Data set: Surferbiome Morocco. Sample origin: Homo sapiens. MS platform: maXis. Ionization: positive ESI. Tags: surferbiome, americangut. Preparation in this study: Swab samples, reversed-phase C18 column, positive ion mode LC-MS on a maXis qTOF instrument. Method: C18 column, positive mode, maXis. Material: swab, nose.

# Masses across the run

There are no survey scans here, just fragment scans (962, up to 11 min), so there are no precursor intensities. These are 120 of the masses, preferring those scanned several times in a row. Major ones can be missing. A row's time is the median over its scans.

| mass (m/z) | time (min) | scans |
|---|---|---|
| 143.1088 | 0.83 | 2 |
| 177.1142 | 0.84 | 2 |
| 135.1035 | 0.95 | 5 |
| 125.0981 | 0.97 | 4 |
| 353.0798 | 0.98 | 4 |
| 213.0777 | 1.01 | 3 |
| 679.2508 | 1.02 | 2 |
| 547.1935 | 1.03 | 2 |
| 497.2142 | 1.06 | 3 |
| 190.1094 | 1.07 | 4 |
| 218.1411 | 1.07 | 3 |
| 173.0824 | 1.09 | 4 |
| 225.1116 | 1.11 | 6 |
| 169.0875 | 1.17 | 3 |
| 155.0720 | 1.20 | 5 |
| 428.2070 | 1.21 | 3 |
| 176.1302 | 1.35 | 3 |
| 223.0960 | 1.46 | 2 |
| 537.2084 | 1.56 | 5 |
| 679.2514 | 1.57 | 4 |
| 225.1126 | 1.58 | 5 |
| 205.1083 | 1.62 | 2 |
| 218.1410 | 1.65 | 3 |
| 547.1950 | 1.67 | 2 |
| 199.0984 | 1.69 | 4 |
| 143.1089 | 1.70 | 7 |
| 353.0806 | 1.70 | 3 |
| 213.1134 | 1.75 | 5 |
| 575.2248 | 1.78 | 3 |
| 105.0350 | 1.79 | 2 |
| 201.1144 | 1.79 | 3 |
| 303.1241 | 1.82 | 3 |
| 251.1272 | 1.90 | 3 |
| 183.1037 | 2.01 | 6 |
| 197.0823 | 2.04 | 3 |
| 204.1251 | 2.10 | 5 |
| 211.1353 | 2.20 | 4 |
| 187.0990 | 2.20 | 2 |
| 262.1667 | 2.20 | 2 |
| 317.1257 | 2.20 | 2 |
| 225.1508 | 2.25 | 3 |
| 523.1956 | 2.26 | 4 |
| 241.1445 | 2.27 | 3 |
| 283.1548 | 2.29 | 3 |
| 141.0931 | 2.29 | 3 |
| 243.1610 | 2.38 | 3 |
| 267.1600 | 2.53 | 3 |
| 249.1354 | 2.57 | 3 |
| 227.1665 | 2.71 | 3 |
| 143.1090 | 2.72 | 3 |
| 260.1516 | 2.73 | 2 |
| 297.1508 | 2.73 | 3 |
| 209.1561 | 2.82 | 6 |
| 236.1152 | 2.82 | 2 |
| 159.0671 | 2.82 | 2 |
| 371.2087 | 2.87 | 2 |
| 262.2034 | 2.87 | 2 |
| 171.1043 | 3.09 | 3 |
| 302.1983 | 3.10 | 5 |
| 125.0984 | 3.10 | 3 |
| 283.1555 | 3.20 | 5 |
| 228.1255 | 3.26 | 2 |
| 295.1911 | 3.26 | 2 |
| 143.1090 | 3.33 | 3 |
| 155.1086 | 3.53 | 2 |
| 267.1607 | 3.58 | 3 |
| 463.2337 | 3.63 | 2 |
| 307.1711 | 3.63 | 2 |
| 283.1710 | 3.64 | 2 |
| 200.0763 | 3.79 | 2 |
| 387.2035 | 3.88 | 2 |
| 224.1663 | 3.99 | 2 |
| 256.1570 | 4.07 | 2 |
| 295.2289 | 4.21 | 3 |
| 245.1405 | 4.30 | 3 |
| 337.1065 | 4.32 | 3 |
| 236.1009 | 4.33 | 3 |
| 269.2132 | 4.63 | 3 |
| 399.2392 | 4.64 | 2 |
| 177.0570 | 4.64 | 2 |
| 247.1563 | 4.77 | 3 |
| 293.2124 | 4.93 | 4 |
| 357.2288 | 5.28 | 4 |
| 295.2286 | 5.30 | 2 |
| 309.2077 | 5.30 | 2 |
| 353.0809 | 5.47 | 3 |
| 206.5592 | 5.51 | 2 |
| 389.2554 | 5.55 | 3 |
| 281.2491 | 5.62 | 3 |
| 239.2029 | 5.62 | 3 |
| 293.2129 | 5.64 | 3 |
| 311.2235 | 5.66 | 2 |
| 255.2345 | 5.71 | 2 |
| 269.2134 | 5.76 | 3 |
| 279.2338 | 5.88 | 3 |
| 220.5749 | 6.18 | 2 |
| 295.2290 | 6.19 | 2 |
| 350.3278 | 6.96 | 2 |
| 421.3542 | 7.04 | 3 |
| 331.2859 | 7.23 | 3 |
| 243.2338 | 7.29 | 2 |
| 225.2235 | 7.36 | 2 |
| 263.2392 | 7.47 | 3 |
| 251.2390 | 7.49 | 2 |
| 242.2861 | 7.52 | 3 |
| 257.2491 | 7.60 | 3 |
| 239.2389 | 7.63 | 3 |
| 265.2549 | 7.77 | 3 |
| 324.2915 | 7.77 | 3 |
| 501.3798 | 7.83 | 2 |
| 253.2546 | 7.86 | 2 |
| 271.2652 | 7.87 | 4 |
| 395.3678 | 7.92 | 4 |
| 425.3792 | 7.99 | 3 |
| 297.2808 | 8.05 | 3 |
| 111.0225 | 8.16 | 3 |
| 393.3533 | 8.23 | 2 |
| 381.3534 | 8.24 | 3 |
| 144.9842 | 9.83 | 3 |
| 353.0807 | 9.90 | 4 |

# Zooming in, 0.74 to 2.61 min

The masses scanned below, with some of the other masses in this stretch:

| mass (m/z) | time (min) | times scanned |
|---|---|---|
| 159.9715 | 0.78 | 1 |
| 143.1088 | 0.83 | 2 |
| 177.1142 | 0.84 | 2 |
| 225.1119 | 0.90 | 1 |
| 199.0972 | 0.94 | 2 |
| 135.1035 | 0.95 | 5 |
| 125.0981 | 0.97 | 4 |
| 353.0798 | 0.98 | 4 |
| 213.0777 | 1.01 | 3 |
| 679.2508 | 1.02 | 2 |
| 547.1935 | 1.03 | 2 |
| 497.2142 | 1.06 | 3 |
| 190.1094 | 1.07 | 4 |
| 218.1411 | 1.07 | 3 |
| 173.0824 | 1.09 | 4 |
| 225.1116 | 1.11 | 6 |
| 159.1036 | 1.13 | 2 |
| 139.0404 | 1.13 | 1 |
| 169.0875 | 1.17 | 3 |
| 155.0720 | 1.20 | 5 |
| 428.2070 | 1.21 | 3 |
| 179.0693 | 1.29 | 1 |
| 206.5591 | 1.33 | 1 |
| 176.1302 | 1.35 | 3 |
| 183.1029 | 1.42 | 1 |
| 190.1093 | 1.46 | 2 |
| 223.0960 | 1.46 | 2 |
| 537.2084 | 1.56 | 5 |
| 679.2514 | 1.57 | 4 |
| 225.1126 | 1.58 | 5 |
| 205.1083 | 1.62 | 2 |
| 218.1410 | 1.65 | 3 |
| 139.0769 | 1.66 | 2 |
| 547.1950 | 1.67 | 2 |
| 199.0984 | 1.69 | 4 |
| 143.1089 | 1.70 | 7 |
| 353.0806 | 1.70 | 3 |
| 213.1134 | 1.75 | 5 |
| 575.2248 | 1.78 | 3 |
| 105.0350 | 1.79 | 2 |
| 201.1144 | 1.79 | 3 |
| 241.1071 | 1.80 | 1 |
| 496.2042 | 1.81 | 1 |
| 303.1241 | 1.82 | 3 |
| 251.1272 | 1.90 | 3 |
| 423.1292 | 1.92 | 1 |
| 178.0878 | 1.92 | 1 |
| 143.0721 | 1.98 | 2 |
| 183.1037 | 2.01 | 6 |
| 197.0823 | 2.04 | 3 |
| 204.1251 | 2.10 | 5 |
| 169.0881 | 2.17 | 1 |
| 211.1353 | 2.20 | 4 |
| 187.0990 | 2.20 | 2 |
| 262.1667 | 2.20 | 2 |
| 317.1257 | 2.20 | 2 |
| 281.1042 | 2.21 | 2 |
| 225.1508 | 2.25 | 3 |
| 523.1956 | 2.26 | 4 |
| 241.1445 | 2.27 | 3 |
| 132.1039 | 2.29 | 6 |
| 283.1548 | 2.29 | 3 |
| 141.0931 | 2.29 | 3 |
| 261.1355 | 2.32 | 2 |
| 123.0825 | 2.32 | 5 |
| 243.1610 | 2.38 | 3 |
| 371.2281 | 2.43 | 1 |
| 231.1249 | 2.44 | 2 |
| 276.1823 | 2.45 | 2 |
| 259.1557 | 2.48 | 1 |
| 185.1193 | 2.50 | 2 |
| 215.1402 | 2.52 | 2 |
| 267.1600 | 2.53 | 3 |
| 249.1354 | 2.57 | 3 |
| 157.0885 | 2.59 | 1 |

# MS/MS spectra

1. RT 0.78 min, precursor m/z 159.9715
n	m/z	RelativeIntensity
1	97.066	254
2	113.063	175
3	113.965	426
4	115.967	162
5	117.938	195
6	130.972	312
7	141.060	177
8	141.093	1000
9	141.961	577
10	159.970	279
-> Losses from the precursor: H2O to 141.961, CH2O2 to 113.965. No formula scored well. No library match.

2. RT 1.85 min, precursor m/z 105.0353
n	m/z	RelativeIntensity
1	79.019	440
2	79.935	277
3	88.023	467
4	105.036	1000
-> Tentative composition C7H5O+. Possibly formed in the source.

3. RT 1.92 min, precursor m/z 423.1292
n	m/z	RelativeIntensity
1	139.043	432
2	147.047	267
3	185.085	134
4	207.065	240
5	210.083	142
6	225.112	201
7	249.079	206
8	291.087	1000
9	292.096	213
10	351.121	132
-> C20H23O10+; most likely C20H22O10 as [M+H]+. No structure assigned. Estimated probability 0.75.
Annotated peaks:
- 147.047: C9H7O2+
- 207.065: C11H11O4+
- 225.112: C12H17O4+
- 249.079: C13H13O5+
- 291.087: C15H15O6+
Chance of each structure for C20H22O10 [M+H]+:
- Oc1cc(O)c2c(c1)OC(c1ccc(O)c(O)c1)C(OC1OCC(O)C(O)C1O)C2 9%
- Oc1ccc(C2Oc3cc(OC4OCC(O)C(O)C4O)cc(O)c3CC2O)cc1O 8%
- OCC1OC(Oc2cc(O)c3c(c2)OC(c2ccc(O)c(O)c2)C(O)C3)C(O)C1O 6%
- something else 77%

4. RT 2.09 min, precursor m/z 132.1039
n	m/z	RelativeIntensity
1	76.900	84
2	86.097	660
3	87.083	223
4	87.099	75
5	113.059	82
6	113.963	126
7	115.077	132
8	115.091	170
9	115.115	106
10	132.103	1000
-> C6H14NO2+; most likely C6H13NO2 as [M+H]+. No structure assigned. Estimated probability 0.96.
Annotated peaks:
- 86.097: C5H12N+
- 87.083: C5H11O+
- 115.077: C6H11O2+
- 132.103: precursor
Chance of each structure for C6H13NO2 [M+H]+:
- Leucine, CC(C)CC(N)C(=O)O 15%
- something else 85%

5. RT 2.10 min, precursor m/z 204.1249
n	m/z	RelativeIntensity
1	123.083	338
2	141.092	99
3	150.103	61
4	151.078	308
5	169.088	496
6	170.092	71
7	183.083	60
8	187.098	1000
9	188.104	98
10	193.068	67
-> C9H18NO4+; most likely C9H14O4 as [M+NH4]+. No structure assigned. Estimated probability 0.92.
Annotated peaks:
- 123.083: C8H11O+
- 141.092: C8H13O2+
- 151.078: C9H11O2+
- 169.088: C9H13O3+
- 187.098: C9H15O4+
Chance of each structure for C9H14O4 [M+NH4]+:
- 5-(2-Methylpropyl)tetrahydro-2-oxo-3-furancarboxylic acid, CC(C)CC1CC(C(=O)O)C(=O)O1 12%
- 5-Butyltetrahydro-2-oxo-3-furancarboxylic acid, CCCCC1CC(C(=O)O)C(=O)O1 5%
- 3-(Carboxymethyl)-2,2-dimethylcyclobutanecarboxylic acid, CC1(C)C(CC(=O)O)CC1C(=O)O 3%
- 4-butyl-5-oxooxolane-2-carboxylic acid, CCCCC1CC(C(=O)O)OC1=O 3%
- something else 77%

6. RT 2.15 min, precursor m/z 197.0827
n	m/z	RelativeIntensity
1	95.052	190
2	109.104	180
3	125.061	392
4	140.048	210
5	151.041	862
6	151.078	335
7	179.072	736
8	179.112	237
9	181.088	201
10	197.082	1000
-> Composition C10H13O4+; not identified further. Estimated probability 0.99.
Annotated peaks:
- 125.061: C7H9O2+
- 151.041: C8H7O3+
- 151.078: C9H11O2+
- 179.072: C10H11O3+
- 197.082: precursor
Chance of each structure for C10H12O4 [M+H]+:
- Xanthoxylin, COc1cc(O)c(C(C)=O)c(OC)c1 6%
- beta-Hydroxypropiovanillone, COc1cc(C(=O)CCO)ccc1O 3%
- Curvulide B1, CC1OC(=O)C=CC(O)C=CC2OC12 3%
- something else 88%

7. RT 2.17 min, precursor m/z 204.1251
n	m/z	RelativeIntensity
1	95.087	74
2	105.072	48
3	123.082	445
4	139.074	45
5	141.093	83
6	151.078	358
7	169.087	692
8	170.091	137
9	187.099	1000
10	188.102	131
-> C9H18NO4+; most likely C9H14O4 as [M+NH4]+. No structure assigned. Estimated probability 0.94.
Annotated peaks:
- 95.087: C7H11+
- 105.072: C8H9+
- 123.082: C8H11O+
- 141.093: C8H13O2+
- 151.078: C9H11O2+
- 169.087: C9H13O3+
- 187.099: C9H15O4+

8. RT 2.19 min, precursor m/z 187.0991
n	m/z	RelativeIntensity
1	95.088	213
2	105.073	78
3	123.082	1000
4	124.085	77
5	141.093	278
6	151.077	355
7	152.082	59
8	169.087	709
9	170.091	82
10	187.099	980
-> C9H15O4+; most likely C9H14O4 as [M+H]+. No structure assigned. Estimated probability 0.94.
Annotated peaks:
- 95.088: C7H11+
- 123.082: C8H11O+
- 141.093: C8H13O2+
- 151.077: C9H11O2+
- 169.087: C9H13O3+
- 187.099: precursor
Chance of each structure for C9H14O4 [M+H]+:
- 3-(7-oxooxepan-2-yl)propanoic acid, O=C(O)CCC1CCCCC(=O)O1 6%
- something else 94%

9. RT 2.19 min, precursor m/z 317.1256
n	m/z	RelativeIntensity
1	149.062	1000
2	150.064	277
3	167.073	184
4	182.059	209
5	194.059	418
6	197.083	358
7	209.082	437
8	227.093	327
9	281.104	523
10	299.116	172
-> C14H21O8+; most likely C14H20O8 as [M+H]+. No structure assigned. Estimated probability 0.88.
Annotated peaks:
- 149.062: C9H9O2+
- 167.073: C9H11O3+
- 197.083: C10H13O4+
- 209.082: C11H13O4+
- 227.093: C11H15O5+
- 281.104: C14H17O6+
- 299.116: C14H19O7+

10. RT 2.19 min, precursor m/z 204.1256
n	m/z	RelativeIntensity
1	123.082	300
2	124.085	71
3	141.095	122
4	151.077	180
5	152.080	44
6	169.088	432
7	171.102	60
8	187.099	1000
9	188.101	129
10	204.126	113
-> C9H18NO4+; most likely C9H14O4 as [M+NH4]+. No structure assigned. Estimated probability 0.94.
Annotated peaks:
- 123.082: C8H11O+
- 151.077: C9H11O2+
- 169.088: C9H13O3+
- 187.099: C9H15O4+
- 204.126: precursor

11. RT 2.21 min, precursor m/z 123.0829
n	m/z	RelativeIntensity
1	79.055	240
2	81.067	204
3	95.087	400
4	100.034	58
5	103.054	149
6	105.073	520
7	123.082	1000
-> C8H11O+; most likely C8H10O as [M+H]+. No structure assigned.

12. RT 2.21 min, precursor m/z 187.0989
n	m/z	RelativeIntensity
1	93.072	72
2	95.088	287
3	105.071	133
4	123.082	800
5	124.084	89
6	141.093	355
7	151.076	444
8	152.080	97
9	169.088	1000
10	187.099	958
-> C9H15O4+; most likely C9H14O4 as [M+H]+. No structure assigned. Estimated probability 0.91.
Annotated peaks:
- 93.072: C7H9+
- 105.071: C8H9+
- 123.082: C8H11O+
- 141.093: C8H13O2+
- 151.076: C9H11O2+
- 169.088: C9H13O3+
- 187.099: precursor

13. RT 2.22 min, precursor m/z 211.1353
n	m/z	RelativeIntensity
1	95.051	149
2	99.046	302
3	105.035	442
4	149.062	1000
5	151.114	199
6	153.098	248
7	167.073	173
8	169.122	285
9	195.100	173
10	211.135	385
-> Tentative composition C12H19O3+. Estimated probability 0.59.
Annotated peaks:
- 95.051: C6H7O+
- 99.046: C5H7O2+
- 105.035: C7H5O+
- 149.062: C9H9O2+
- 151.114: C10H15O+
- 167.073: C9H11O3+
- 211.135: precursor

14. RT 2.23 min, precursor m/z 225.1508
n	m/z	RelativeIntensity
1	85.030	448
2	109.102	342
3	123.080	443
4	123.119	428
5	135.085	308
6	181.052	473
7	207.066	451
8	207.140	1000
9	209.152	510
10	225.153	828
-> Tentative composition C13H21O3+.

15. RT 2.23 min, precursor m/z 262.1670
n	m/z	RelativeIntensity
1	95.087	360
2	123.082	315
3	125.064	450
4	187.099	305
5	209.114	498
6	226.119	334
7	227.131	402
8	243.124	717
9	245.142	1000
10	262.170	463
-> Tentative composition C12H24NO5+. This scan alone may not settle the call.

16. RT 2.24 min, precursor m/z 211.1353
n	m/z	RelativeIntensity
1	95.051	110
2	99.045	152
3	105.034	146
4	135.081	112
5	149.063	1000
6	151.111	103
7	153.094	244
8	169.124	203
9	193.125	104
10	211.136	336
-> C12H19O3+; most likely C12H18O3 as [M+H]+. No structure assigned. This scan alone may not settle the call. Estimated probability 0.89.
Annotated peaks:
- 95.051: C6H7O+
- 99.045: C5H7O2+
- 105.034: C7H5O+
- 135.081: C9H11O+
- 151.111: C10H15O+
- 153.094: C9H13O2+
- 169.124: C10H17O2+
- 193.125: C12H17O2+
- 211.136: precursor

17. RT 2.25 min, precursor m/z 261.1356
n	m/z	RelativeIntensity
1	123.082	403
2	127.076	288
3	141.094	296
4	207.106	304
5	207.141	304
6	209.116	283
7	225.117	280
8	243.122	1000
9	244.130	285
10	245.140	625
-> Small ions: 141.094 C8H13O2+. No formula scored well. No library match.

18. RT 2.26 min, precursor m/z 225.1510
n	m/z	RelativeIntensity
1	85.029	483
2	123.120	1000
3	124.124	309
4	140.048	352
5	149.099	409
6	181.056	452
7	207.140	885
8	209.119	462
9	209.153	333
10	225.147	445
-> Tentative composition C13H21O3+. Some main peaks are unassigned, so the spectrum may be mixed.

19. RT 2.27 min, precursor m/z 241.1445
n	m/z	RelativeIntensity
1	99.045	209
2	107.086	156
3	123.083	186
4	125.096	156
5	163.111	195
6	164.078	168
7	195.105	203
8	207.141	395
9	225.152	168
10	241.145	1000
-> Tentative composition C13H21O4+.

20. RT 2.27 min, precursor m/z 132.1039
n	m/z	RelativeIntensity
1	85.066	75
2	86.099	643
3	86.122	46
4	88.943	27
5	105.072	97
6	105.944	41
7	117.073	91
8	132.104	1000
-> C6H14NO2+; most likely C6H13NO2 as [M+H]+. No structure assigned. Estimated probability 0.78.
Annotated peaks:
- 85.066: C5H9O+
- 86.099: C5H12N+
- 132.104: precursor
Chance of each structure for C6H13NO2 [M+H]+:
- Leucine, CC(C)CC(N)C(=O)O 14%
- Isoleucine, CCC(C)C(N)C(=O)O 4%
- something else 82%

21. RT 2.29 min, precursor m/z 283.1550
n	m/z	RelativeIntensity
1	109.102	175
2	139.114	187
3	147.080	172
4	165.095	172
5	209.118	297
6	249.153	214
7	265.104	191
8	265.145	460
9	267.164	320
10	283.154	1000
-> Tentative composition C15H23O5+. This scan alone may not settle the call. Some main peaks are unassigned, so the spectrum may be mixed.

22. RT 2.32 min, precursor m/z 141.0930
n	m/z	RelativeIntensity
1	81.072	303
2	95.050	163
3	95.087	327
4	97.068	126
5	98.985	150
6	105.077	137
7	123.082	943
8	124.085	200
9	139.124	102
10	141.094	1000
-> Composition C8H13O2+; not identified further. This scan alone may not settle the call. Estimated probability 0.96.
Annotated peaks:
- 81.072: C6H9+
- 95.050: C6H7O+
- 95.087: C7H11+
- 123.082: C8H11O+
- 141.094: precursor

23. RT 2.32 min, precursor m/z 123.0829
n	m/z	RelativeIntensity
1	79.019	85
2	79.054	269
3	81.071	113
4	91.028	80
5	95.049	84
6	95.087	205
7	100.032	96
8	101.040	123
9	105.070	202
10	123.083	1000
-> Losses from the precursor: CO to 95.087. Small ions: 95.087 C7H11+. No formula scored well. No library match.

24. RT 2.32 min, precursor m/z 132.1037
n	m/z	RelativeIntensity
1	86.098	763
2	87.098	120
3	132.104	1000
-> C6H14NO2+; most likely C6H13NO2 as [M+H]+. No structure assigned. Estimated probability 0.99.
Annotated peaks:
- 86.098: C5H12N+
- 132.104: precursor
Chance of each structure for C6H13NO2 [M+H]+:
- Leucine, CC(C)CC(N)C(=O)O 25%
- Isoleucine, CCC(C)C(N)C(=O)O 8%
- something else 67%

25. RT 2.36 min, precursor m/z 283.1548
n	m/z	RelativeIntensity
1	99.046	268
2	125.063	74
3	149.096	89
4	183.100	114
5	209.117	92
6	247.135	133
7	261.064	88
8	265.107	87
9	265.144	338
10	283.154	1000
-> Tentative composition C15H23O5+.

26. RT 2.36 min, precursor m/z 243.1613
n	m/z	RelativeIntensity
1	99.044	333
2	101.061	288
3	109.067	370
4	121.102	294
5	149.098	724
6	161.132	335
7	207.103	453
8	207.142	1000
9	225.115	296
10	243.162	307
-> Tentative composition C13H23O4+. Estimated probability 0.84.
Annotated peaks:
- 99.044: C5H7O2+
- 101.061: C5H9O2+
- 109.067: C7H9O+
- 121.102: C9H13+
- 149.098: C10H13O+
- 161.132: C12H17+
- 207.142: C13H19O2+
- 243.162: precursor

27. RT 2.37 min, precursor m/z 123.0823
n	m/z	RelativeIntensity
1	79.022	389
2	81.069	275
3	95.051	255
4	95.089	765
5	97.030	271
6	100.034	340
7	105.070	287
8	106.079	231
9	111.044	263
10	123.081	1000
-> Composition C8H11O+; not identified further. This scan alone may not settle the call.

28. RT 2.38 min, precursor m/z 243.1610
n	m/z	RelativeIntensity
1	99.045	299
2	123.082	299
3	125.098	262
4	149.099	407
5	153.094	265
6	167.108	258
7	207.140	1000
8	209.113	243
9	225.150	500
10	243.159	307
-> C13H23O4+; most likely C13H22O4 as [M+H]+. No structure assigned. Estimated probability 0.92.
Annotated peaks:
- 99.045: C5H7O2+
- 123.082: C8H11O+
- 125.098: C8H13O+
- 153.094: C9H13O2+
- 167.108: C10H15O2+
- 207.140: C13H19O2+
- 225.150: C13H21O3+
- 243.159: precursor

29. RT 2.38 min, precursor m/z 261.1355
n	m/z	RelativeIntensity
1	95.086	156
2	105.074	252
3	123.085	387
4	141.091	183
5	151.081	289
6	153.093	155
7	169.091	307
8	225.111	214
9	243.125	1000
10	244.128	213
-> Tentative composition C12H21O6+.

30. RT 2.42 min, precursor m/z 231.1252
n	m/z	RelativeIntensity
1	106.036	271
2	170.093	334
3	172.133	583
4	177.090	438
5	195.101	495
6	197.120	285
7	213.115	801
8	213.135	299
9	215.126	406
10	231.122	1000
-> Tentative composition C11H19O5+. This scan alone may not settle the call.

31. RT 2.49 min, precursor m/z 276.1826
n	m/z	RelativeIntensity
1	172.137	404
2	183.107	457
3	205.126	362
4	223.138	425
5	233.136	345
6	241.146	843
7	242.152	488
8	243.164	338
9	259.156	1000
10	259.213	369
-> Tentative composition C13H26NO5+. Some main peaks are unassigned, so the spectrum may be mixed.

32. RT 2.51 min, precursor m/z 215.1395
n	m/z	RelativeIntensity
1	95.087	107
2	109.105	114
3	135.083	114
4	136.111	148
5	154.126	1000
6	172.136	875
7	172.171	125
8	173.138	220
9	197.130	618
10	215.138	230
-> C10H19N2O3+; most likely C10H18N2O3 as [M+H]+. No structure assigned. Estimated probability 0.90.
Annotated peaks:
- 95.087: C7H11+
- 135.083: C9H11O+
- 172.136: C9H18NO2+
- 197.130: C10H17N2O2+
Chance of each structure for C10H18N2O3 [M+H]+:
- Dethiobiotin, CC1NC(=O)NC1CCCCCC(=O)O 36%
- 2-[1-[(carbamoylamino)methyl]cyclohexyl]acetic acid, NC(=O)NCC1(CC(=O)O)CCCCC1 16%
- something else 48%

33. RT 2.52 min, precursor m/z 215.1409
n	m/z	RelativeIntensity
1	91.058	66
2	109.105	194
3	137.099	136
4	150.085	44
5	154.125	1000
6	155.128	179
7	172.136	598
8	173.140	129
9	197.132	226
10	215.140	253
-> C10H19N2O3+; most likely C10H18N2O3 as [M+H]+. No structure assigned. Estimated probability 0.93.
Annotated peaks:
- 154.125: C9H16NO+
- 172.136: C9H18NO2+
- 197.132: C10H17N2O2+
- 215.140: precursor
Chance of each structure for C10H18N2O3 [M+H]+:
- Dethiobiotin, CC1NC(=O)NC1CCCCCC(=O)O 37%
- 2-[1-[(carbamoylamino)methyl]cyclohexyl]acetic acid, NC(=O)NCC1(CC(=O)O)CCCCC1 16%
- something else 47%

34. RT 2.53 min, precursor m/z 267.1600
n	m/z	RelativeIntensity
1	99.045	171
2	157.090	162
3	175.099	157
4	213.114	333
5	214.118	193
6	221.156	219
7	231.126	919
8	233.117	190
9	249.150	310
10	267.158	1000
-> Losses from the precursor: H2O to 249.150, CH2O2 to 221.156. No formula scored well. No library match.

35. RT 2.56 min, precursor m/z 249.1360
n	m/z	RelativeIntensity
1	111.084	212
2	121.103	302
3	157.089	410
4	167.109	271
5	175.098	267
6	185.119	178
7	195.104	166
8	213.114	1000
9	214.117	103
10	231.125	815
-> A weak lead: MG 8:1;O2, C11H20O6, [M+H]+. This scan alone may not settle the call. Estimated probability 0.50.
Annotated peaks:
- 121.103: C9H13+
- 157.089: C8H13O3+
- 167.109: C10H15O2+
- 175.098: C8H15O4+
- 185.119: C10H17O3+
- 195.104: C11H15O3+
- 213.114: C11H17O4+
- 231.125: C11H19O5+

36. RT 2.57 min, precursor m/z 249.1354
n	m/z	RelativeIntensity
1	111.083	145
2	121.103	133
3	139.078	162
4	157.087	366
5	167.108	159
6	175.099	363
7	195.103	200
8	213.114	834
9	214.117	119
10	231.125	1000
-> A weak lead: MG 8:1;O2, C11H20O6, [M+H]+. Estimated probability 0.52.
Annotated peaks:
- 111.083: C7H11O+
- 121.103: C9H13+
- 139.078: C8H11O2+
- 157.087: C8H13O3+
- 167.108: C10H15O2+
- 175.099: C8H15O4+
- 195.103: C11H15O3+
- 213.114: C11H17O4+
- 231.125: C11H19O5+

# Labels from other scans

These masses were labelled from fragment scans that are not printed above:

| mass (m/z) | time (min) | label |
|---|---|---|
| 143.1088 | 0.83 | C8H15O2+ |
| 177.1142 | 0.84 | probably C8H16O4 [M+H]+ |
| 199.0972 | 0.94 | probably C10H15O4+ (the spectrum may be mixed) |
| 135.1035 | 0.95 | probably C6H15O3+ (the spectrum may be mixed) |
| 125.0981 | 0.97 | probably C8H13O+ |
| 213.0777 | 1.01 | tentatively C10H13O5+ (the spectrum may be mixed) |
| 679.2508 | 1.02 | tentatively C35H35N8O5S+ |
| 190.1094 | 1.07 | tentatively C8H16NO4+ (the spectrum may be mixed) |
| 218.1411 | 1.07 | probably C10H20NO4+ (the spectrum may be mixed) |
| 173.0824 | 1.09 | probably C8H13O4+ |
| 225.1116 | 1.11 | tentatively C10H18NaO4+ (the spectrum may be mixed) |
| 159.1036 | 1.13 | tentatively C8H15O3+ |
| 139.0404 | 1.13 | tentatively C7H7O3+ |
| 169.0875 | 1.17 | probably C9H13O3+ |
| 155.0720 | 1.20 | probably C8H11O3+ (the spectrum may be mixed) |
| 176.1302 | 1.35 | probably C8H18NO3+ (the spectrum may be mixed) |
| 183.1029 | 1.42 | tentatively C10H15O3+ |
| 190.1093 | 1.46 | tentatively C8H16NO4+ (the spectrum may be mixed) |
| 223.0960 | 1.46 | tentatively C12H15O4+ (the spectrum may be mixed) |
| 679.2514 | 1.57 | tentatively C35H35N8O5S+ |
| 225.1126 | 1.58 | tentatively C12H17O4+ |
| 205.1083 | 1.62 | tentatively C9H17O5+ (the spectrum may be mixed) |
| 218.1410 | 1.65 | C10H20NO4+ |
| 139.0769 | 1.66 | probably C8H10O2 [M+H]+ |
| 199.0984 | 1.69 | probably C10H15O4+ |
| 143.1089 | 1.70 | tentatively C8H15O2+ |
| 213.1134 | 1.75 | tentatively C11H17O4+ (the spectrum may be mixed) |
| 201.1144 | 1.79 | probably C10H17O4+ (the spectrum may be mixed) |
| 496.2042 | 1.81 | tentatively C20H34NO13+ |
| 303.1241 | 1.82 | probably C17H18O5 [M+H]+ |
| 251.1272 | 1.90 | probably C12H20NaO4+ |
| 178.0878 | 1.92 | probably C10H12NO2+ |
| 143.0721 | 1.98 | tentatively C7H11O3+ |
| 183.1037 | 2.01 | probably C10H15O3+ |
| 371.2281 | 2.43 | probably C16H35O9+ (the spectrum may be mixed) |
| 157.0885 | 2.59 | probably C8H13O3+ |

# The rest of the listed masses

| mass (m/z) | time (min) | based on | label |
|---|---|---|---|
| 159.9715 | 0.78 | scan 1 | unassigned |
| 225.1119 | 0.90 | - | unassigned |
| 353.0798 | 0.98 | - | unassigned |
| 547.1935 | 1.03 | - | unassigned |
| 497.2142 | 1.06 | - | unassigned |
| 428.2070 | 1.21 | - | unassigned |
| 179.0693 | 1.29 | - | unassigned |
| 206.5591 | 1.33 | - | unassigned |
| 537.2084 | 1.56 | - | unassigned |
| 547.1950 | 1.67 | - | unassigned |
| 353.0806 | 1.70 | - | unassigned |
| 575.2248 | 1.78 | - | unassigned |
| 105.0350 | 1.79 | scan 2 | tentatively C7H5O+ |
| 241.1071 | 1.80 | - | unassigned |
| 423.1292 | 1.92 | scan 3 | probably C20H22O10 [M+H]+ |
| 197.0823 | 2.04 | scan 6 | C10H13O4+ |
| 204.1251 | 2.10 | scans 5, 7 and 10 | probably C9H14O4 [M+NH4]+ |
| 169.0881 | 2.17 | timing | probably [M+H-H2O]+ of the molecule that gives 187.0990 (C9H14O4) |
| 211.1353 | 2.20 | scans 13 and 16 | probably C12H18O3 [M+H]+ |
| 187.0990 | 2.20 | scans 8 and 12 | probably C9H14O4 [M+H]+ |
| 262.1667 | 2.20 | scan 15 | tentatively C12H24NO5+ |
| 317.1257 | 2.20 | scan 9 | probably C14H20O8 [M+H]+ |
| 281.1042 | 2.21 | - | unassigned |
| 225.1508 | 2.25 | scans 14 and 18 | tentatively C13H21O3+ |
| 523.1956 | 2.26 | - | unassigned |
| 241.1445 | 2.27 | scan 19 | tentatively C13H21O4+ |
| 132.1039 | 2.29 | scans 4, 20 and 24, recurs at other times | probably C6H13NO2 [M+H]+ (perhaps background, or a peak's tail) |
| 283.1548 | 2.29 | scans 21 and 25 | tentatively C15H23O5+ (the spectrum may be mixed) |
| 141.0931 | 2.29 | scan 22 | probably C8H13O2+ |
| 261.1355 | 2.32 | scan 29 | tentatively C12H21O6+ |
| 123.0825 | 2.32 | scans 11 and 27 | probably C8H10O [M+H]+ |
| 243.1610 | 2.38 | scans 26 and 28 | probably C13H22O4 [M+H]+ |
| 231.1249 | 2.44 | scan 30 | tentatively C11H19O5+ |
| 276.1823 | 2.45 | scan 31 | tentatively C13H26NO5+ (the spectrum may be mixed) |
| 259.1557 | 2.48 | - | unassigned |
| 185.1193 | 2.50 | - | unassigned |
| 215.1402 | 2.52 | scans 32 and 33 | probably C10H18N2O3 [M+H]+ |
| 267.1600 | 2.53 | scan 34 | unassigned |
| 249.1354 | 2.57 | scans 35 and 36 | tentatively MG 8:1;O2, C11H20O6 [M+H]+ |

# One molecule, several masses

- At 2.20 min, 2 masses probably come from one molecule, C9H14O4: 187.0990 [M+H]+ and 169.0881 [M+H-H2O]+.